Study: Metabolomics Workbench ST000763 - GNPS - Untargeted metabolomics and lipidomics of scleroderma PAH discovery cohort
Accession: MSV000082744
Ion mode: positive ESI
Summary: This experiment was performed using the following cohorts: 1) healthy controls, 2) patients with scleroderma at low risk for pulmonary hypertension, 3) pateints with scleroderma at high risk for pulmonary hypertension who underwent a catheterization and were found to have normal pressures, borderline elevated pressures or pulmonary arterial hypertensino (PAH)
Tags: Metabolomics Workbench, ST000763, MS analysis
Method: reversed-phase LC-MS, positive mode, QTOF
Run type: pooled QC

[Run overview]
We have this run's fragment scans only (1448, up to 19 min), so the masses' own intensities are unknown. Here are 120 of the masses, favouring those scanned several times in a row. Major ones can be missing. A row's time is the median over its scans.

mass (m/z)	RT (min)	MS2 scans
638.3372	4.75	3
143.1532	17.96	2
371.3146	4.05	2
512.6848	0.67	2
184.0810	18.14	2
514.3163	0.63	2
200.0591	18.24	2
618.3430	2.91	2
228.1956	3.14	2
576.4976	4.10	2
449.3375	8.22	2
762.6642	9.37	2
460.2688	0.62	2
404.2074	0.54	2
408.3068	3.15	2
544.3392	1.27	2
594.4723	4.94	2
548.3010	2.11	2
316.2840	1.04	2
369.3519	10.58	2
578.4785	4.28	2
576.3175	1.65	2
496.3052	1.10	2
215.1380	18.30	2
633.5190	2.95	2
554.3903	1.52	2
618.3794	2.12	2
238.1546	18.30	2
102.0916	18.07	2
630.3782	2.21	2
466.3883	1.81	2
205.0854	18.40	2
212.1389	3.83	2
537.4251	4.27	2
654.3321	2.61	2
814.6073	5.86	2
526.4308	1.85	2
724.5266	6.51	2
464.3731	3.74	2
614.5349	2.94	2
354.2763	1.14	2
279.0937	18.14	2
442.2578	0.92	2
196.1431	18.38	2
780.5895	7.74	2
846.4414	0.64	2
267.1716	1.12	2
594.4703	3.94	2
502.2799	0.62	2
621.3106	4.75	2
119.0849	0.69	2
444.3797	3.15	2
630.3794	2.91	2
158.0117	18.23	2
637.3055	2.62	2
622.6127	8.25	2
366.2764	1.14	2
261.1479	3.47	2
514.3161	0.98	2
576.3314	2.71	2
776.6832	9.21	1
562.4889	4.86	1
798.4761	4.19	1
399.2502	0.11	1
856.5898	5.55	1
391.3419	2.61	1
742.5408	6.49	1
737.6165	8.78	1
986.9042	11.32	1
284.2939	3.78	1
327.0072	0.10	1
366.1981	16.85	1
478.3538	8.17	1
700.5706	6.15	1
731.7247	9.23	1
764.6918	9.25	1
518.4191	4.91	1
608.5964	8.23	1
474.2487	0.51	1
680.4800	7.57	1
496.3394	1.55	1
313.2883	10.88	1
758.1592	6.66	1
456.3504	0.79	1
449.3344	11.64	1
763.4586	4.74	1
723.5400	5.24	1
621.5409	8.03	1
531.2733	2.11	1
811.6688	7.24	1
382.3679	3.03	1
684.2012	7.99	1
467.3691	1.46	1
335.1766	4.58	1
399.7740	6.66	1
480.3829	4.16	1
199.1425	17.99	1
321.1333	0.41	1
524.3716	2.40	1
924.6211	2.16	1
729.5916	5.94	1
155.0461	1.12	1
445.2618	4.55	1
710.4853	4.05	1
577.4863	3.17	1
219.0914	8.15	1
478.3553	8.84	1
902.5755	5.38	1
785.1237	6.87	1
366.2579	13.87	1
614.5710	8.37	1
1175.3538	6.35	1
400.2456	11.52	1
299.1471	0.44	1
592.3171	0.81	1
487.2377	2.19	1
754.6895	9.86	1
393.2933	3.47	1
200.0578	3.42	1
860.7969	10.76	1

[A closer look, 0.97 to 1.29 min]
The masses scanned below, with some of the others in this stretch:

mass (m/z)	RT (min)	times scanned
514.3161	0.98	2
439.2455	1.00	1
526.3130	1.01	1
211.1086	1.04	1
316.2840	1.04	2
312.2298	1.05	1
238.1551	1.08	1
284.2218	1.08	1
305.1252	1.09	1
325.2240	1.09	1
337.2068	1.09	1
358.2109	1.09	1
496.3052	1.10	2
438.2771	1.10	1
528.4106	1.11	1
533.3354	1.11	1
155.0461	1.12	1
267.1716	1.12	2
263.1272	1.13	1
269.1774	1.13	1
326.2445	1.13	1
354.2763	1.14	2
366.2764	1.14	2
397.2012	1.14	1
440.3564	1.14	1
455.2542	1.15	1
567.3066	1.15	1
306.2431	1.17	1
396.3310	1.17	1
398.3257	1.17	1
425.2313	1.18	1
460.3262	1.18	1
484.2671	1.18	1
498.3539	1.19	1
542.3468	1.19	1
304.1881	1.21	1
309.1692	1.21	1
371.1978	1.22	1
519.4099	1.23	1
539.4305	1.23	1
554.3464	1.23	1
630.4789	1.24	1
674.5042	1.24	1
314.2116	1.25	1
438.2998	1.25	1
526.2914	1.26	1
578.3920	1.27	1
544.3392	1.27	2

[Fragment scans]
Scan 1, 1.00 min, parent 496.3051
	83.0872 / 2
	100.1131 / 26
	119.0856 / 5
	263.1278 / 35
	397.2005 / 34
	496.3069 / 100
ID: Ranked ion formulas (unconfirmed): C30H42NO5+, score 0.62; C23H47NO8P+, score 0.11. Assuming C30H42NO5+: peaks explained: 397.2005 C24H29O5+, 263.1278 C15H19O4+, 119.0856 C9H11+, 100.1131 C6H14N+.

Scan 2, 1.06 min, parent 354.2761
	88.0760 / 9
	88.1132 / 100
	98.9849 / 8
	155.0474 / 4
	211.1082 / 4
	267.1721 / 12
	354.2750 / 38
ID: Low-mass fragments fit 88.1132 C5H14N+, 88.0760 C4H10NO+. Ranked ion formulas (unconfirmed): C19H36N3O3+, score 0.11.

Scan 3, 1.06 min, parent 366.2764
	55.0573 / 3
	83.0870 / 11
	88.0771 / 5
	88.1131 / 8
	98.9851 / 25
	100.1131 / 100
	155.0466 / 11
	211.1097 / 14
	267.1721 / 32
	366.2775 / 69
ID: Best ion formula, uncertain: C18H41NO4P+.
Assigned peaks:
- 366.2775: precursor
- 267.1721: C12H28O4P+ (C6H13N lost)
- 211.1097: C8H20O4P+
- 155.0466: C4H12O4P+
- 100.1131: C6H14N+
- 98.9851: H4O4P+
- 88.1131: C5H14N+

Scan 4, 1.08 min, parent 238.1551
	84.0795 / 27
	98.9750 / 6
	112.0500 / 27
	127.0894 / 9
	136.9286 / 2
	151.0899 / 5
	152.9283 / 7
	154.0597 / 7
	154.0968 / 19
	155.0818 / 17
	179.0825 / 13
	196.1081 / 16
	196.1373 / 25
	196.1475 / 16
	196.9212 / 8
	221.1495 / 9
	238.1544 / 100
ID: Best ion formula, uncertain: C12H20N3O2+. Another ion of the same compound would help confirm this.

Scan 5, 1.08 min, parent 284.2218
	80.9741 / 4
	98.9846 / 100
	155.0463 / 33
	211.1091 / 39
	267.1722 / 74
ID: Ion formula C16H30NO3+; adduct and structure open. This scan alone may not settle the call. Much of the strong signal is not assigned to this ion.

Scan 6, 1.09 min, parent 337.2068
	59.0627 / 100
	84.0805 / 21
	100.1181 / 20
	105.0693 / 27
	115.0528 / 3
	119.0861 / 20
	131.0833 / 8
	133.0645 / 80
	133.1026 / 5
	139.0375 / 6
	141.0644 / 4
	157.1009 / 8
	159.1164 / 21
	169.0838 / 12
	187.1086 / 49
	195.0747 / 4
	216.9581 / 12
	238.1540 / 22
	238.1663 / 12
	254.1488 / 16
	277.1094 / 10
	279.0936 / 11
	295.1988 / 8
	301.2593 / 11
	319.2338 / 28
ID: Low-mass fragments fit 119.0861 C9H11+, 105.0693 C8H9+, 84.0805 C5H10N+. Possible markers: 84.0805 (lysine or pipecolate immonium).

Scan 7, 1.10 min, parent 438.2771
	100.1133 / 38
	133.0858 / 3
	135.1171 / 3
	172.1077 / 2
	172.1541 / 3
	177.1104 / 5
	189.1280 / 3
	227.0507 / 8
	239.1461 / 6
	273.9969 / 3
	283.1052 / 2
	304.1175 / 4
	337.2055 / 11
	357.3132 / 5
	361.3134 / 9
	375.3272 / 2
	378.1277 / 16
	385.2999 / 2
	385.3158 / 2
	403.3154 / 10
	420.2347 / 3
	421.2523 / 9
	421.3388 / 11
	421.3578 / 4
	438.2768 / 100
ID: Precursor loses NH3 to 421.2523. Low-mass fragments fit 135.1171 C10H15+.

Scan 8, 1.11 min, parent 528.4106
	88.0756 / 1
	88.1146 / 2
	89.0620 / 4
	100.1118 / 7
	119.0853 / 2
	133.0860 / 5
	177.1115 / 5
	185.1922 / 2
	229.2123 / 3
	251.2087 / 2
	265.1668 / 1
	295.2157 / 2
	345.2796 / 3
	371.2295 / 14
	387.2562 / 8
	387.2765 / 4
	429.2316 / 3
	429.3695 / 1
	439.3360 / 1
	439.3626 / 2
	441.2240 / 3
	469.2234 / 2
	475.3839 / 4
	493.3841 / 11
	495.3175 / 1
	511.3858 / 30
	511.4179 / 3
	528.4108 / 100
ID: Best ion formula, uncertain: C26H58NO9+.
Assigned peaks:
- 528.4108: precursor
- 511.3858: C26H55O9+ (NH3 lost)
- 371.2295: C16H35O9+
- 177.1115: C8H17O4+
- 133.0860: C6H13O3+
- 119.0853: C9H11+

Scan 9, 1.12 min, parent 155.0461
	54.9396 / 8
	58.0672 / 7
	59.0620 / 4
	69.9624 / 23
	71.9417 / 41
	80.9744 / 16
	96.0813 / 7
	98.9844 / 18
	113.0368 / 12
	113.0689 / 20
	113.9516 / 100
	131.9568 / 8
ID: Likely inorganic or metal-containing ion.

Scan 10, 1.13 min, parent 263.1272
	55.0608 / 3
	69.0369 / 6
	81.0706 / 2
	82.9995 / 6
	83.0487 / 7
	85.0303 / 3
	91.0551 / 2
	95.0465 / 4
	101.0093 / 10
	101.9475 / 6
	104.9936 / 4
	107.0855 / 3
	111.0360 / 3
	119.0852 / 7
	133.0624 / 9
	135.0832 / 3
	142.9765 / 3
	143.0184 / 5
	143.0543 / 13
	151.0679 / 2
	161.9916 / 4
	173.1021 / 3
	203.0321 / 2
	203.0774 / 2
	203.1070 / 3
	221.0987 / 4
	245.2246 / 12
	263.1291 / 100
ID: Best ion formula, uncertain: C15H19O4+. This scan alone may not settle the call.

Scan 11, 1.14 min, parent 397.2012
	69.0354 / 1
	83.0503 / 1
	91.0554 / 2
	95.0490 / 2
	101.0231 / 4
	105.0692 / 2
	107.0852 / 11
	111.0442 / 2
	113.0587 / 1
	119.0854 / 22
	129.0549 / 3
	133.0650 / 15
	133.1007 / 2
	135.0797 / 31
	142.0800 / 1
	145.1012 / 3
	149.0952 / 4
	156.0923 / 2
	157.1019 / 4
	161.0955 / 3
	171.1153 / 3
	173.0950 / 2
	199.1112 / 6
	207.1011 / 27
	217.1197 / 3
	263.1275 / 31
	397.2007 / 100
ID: Best ion formula, uncertain: C24H29O5+.
Possible structures for C24H30O6 [M+H-H2O]+ (probability):
- Dimethyldibenzylidene sorbitol, Cc1ccc(C2OC3COC(c4ccc(C)c(C)c4)OC3C(C(O)CO)O2)cc1C: 0.10
- Cc1cc(C)cc(C2OC3COC(c4cc(C)cc(C)c4)OC3C(C(O)CO)O2)c1: 0.03
- not listed: 0.87
Assigned peaks:
- 397.2007: precursor
- 263.1275: C15H19O4+
- 207.1011: C12H15O3+
- 199.1112: C14H15O+
- 173.0950: C12H13O+
- 161.0955: C11H13O+
- 157.1019: C12H13+
- 149.0952: C10H13O+
- 145.1012: C11H13+
- 135.0797: C9H11O+
- 133.1007: C10H13+
- 133.0650: C9H9O+
- 129.0549: C6H9O3+
- 119.0854: C9H11+
- 111.0442: C6H7O2+
- 107.0852: C8H11+
- 105.0692: C8H9+
- 101.0231: C4H5O3+
- 95.0490: C6H7O+

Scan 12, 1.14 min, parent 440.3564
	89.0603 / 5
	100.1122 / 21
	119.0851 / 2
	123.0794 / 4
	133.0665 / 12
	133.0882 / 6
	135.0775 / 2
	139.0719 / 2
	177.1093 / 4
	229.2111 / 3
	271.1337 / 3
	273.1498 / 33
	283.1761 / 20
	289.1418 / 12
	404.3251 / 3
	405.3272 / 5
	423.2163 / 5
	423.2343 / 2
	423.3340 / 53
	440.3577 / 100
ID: Best ion formula, uncertain: C22H50NO7+. This scan alone may not settle the call.
Assigned peaks:
- 440.3577: precursor
- 423.3340: C22H47O7+ (NH3 lost)
- 283.1761: C12H27O7+
- 123.0794: C8H11O+
- 89.0603: C4H9O2+

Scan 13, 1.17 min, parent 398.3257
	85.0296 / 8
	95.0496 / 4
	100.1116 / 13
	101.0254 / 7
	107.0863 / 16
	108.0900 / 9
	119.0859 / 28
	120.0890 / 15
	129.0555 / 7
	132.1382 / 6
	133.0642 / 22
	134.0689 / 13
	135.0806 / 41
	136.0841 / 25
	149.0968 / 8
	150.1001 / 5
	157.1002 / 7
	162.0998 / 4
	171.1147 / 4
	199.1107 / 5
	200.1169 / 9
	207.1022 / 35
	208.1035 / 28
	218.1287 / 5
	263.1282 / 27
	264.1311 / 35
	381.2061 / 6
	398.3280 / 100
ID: Best ion formula, uncertain: C23H44NO4+.
Assigned peaks:
- 398.3280: precursor
- 218.1287: C14H18O2+•
- 207.1022: C12H15O3+
- 199.1107: C14H15O+
- 157.1002: C12H13+
- 149.0968: C10H13O+
- 135.0806: C9H11O+
- 133.0642: C9H9O+
- 132.1382: C7H18NO+
- 129.0555: C6H9O3+
- 119.0859: C9H11+
- 107.0863: C8H11+
- 100.1116: C6H14N+
- 95.0496: C6H7O+

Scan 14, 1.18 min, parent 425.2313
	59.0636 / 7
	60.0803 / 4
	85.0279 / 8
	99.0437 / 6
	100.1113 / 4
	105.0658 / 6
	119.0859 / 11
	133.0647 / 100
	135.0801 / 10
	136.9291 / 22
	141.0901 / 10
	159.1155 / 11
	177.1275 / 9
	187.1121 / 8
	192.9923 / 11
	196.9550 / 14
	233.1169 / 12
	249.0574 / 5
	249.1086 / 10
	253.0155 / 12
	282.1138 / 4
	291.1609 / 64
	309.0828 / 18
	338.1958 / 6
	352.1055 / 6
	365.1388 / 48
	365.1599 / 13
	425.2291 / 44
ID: Best ion formula, uncertain: C26H33O5+. This scan alone may not settle the call.
Assigned peaks:
- 425.2291: precursor
- 291.1609: C17H23O4+
- 233.1169: C14H17O3+
- 187.1121: C13H15O+
- 177.1275: C12H17O+
- 141.0901: C8H13O2+
- 135.0801: C9H11O+
- 133.0647: C9H9O+
- 119.0859: C9H11+
- 99.0437: C5H7O2+
- 85.0279: C4H5O2+

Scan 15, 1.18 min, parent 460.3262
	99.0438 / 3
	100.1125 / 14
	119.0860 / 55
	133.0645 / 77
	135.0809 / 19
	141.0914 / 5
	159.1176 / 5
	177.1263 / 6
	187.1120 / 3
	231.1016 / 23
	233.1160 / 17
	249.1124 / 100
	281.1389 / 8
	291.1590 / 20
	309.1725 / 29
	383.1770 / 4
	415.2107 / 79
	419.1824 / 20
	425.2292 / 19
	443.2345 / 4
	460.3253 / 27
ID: Low-mass fragments fit 135.0809 C9H11O+, 119.0860 C9H11+, 100.1125 C6H14N+.

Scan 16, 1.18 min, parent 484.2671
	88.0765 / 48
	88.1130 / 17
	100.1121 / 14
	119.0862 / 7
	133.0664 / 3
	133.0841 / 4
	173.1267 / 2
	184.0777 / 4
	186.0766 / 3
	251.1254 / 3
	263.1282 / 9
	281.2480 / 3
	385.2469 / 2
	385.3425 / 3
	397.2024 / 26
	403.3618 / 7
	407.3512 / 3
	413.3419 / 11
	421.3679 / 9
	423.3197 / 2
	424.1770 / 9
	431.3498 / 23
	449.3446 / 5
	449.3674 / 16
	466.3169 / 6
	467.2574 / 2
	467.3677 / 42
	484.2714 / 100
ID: Low-mass fragments fit 119.0862 C9H11+, 100.1121 C6H14N+, 88.1130 C5H14N+, 88.0765 C4H10NO+.

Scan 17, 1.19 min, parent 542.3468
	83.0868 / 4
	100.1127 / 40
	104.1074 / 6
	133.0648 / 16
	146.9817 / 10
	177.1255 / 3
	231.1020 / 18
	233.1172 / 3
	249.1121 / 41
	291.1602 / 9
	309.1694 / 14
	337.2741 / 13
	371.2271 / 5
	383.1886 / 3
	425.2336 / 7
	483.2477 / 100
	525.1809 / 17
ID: Low-mass fragments fit 104.1074 C5H14NO+, 100.1127 C6H14N+.

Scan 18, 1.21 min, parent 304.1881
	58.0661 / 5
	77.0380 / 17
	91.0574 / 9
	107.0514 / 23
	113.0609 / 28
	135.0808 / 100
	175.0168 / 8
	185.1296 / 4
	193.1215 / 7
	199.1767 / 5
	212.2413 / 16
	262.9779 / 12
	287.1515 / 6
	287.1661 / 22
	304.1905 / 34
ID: C18H26NO3+; most likely C18H22O3 as [M+NH4]+. No structure assigned. This scan alone may not settle the call.
Possible structures for C18H22O3 [M+NH4]+ (probability):
- 4-[2-[4-(2-hydroxypropoxy)phenyl]propan-2-yl]phenol, CC(O)COc1ccc(C(C)(C)c2ccc(O)cc2)cc1: 0.33
- 4-[2-[4-(3-hydroxypropoxy)phenyl]propan-2-yl]phenol, CC(C)(c1ccc(O)cc1)c1ccc(OCCCO)cc1: 0.03
- not listed: 0.64
Assigned peaks:
- 304.1905: precursor
- 287.1661: C18H23O3+ (NH3 lost)
- 193.1215: C12H17O2+
- 135.0808: C9H11O+
- 77.0380: C6H5+

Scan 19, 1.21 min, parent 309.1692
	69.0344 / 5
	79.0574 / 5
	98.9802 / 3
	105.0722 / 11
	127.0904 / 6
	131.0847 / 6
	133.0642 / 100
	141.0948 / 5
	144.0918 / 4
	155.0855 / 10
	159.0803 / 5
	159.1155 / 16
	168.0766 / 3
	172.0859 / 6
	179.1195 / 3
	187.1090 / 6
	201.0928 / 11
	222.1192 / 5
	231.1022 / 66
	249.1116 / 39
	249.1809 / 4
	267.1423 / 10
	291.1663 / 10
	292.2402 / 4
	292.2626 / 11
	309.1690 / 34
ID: Best ion formula, uncertain: C17H25O5+. This scan alone may not settle the call.
Assigned peaks:
- 309.1690: precursor
- 249.1116: C14H17O4+ (C3H8O lost)
- 231.1022: C14H15O3+
- 159.0803: C11H11O+
- 155.0855: C12H11+
- 133.0642: C9H9O+
- 131.0847: C10H11+
- 69.0344: C4H5O+

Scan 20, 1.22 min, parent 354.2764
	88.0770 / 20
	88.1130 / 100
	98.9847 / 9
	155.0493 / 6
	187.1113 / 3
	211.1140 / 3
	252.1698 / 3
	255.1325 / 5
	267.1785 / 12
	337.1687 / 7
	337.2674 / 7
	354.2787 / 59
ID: Low-mass fragments fit 88.1130 C5H14N+. Ranked ion formulas (unconfirmed): C24H36NO+, score 0.13.

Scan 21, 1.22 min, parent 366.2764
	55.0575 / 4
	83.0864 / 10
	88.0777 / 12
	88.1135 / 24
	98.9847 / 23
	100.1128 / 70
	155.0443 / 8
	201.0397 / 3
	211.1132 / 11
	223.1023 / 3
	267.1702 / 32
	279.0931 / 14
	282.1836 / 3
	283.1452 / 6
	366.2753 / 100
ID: Low-mass fragments fit 100.1128 C6H14N+, 83.0864 C6H11+.

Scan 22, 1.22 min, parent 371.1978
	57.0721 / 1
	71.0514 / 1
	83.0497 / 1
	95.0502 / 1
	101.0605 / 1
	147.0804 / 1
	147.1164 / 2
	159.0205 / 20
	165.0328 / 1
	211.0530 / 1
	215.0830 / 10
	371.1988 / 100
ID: Likely metal adduct ion.

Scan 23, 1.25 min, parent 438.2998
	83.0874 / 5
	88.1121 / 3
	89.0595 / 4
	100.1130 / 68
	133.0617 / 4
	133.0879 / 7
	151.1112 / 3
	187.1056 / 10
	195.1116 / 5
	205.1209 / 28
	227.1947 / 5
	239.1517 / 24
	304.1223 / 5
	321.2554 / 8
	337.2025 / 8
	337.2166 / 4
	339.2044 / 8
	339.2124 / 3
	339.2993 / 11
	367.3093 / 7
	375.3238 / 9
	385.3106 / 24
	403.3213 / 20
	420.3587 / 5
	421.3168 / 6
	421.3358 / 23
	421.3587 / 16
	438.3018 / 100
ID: Low-mass fragments fit 100.1130 C6H14N+, 89.0595 C4H9O2+.

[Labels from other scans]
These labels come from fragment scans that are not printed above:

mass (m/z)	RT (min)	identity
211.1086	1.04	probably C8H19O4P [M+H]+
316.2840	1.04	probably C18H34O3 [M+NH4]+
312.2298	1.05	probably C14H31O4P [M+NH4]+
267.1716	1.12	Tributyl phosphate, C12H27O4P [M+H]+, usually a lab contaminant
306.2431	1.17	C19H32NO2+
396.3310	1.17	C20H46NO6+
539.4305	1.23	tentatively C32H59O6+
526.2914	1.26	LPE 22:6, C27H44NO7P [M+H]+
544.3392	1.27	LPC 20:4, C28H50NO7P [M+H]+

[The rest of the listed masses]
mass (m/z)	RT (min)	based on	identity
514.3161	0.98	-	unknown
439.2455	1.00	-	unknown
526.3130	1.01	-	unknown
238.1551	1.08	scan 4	tentatively C12H20N3O2+
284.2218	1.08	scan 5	probably C16H30NO3+ (the spectrum may be mixed)
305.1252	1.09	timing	probably [M+K]+ of the molecule that gives 267.1716 (Tributyl phosphate), usually a lab contaminant
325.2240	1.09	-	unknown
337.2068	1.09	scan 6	unknown
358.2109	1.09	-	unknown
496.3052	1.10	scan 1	unknown
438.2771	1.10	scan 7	unknown
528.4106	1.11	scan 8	tentatively C26H58NO9+
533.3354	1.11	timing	probably [2M+H]+ of the molecule that gives 267.1716 (Tributyl phosphate), usually a lab contaminant
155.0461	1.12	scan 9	probably an inorganic or metal-containing ion
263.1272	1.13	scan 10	tentatively C15H19O4+
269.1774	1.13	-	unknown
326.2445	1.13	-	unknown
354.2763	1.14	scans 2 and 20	unknown
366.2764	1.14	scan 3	tentatively C18H41NO4P+
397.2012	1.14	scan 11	tentatively C24H29O5+
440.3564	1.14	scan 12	tentatively C22H50NO7+
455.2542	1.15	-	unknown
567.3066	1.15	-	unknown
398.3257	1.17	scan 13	tentatively C23H44NO4+
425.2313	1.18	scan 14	tentatively C26H33O5+
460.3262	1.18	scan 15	unknown
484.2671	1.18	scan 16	unknown
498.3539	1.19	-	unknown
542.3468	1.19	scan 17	unknown
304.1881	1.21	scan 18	probably C18H22O3 [M+NH4]+
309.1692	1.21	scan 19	tentatively C17H25O5+
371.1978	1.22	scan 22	probably a metal adduct ion
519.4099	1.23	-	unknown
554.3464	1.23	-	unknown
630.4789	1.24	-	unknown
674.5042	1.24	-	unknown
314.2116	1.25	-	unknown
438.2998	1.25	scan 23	unknown
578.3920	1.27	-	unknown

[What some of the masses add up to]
- At 1.12 min, 3 masses probably come from one molecule, Tributyl phosphate (C12H27O4P), usually a lab contaminant: 267.1716 [M+H]+, 305.1252 [M+K]+ and 533.3354 [2M+H]+.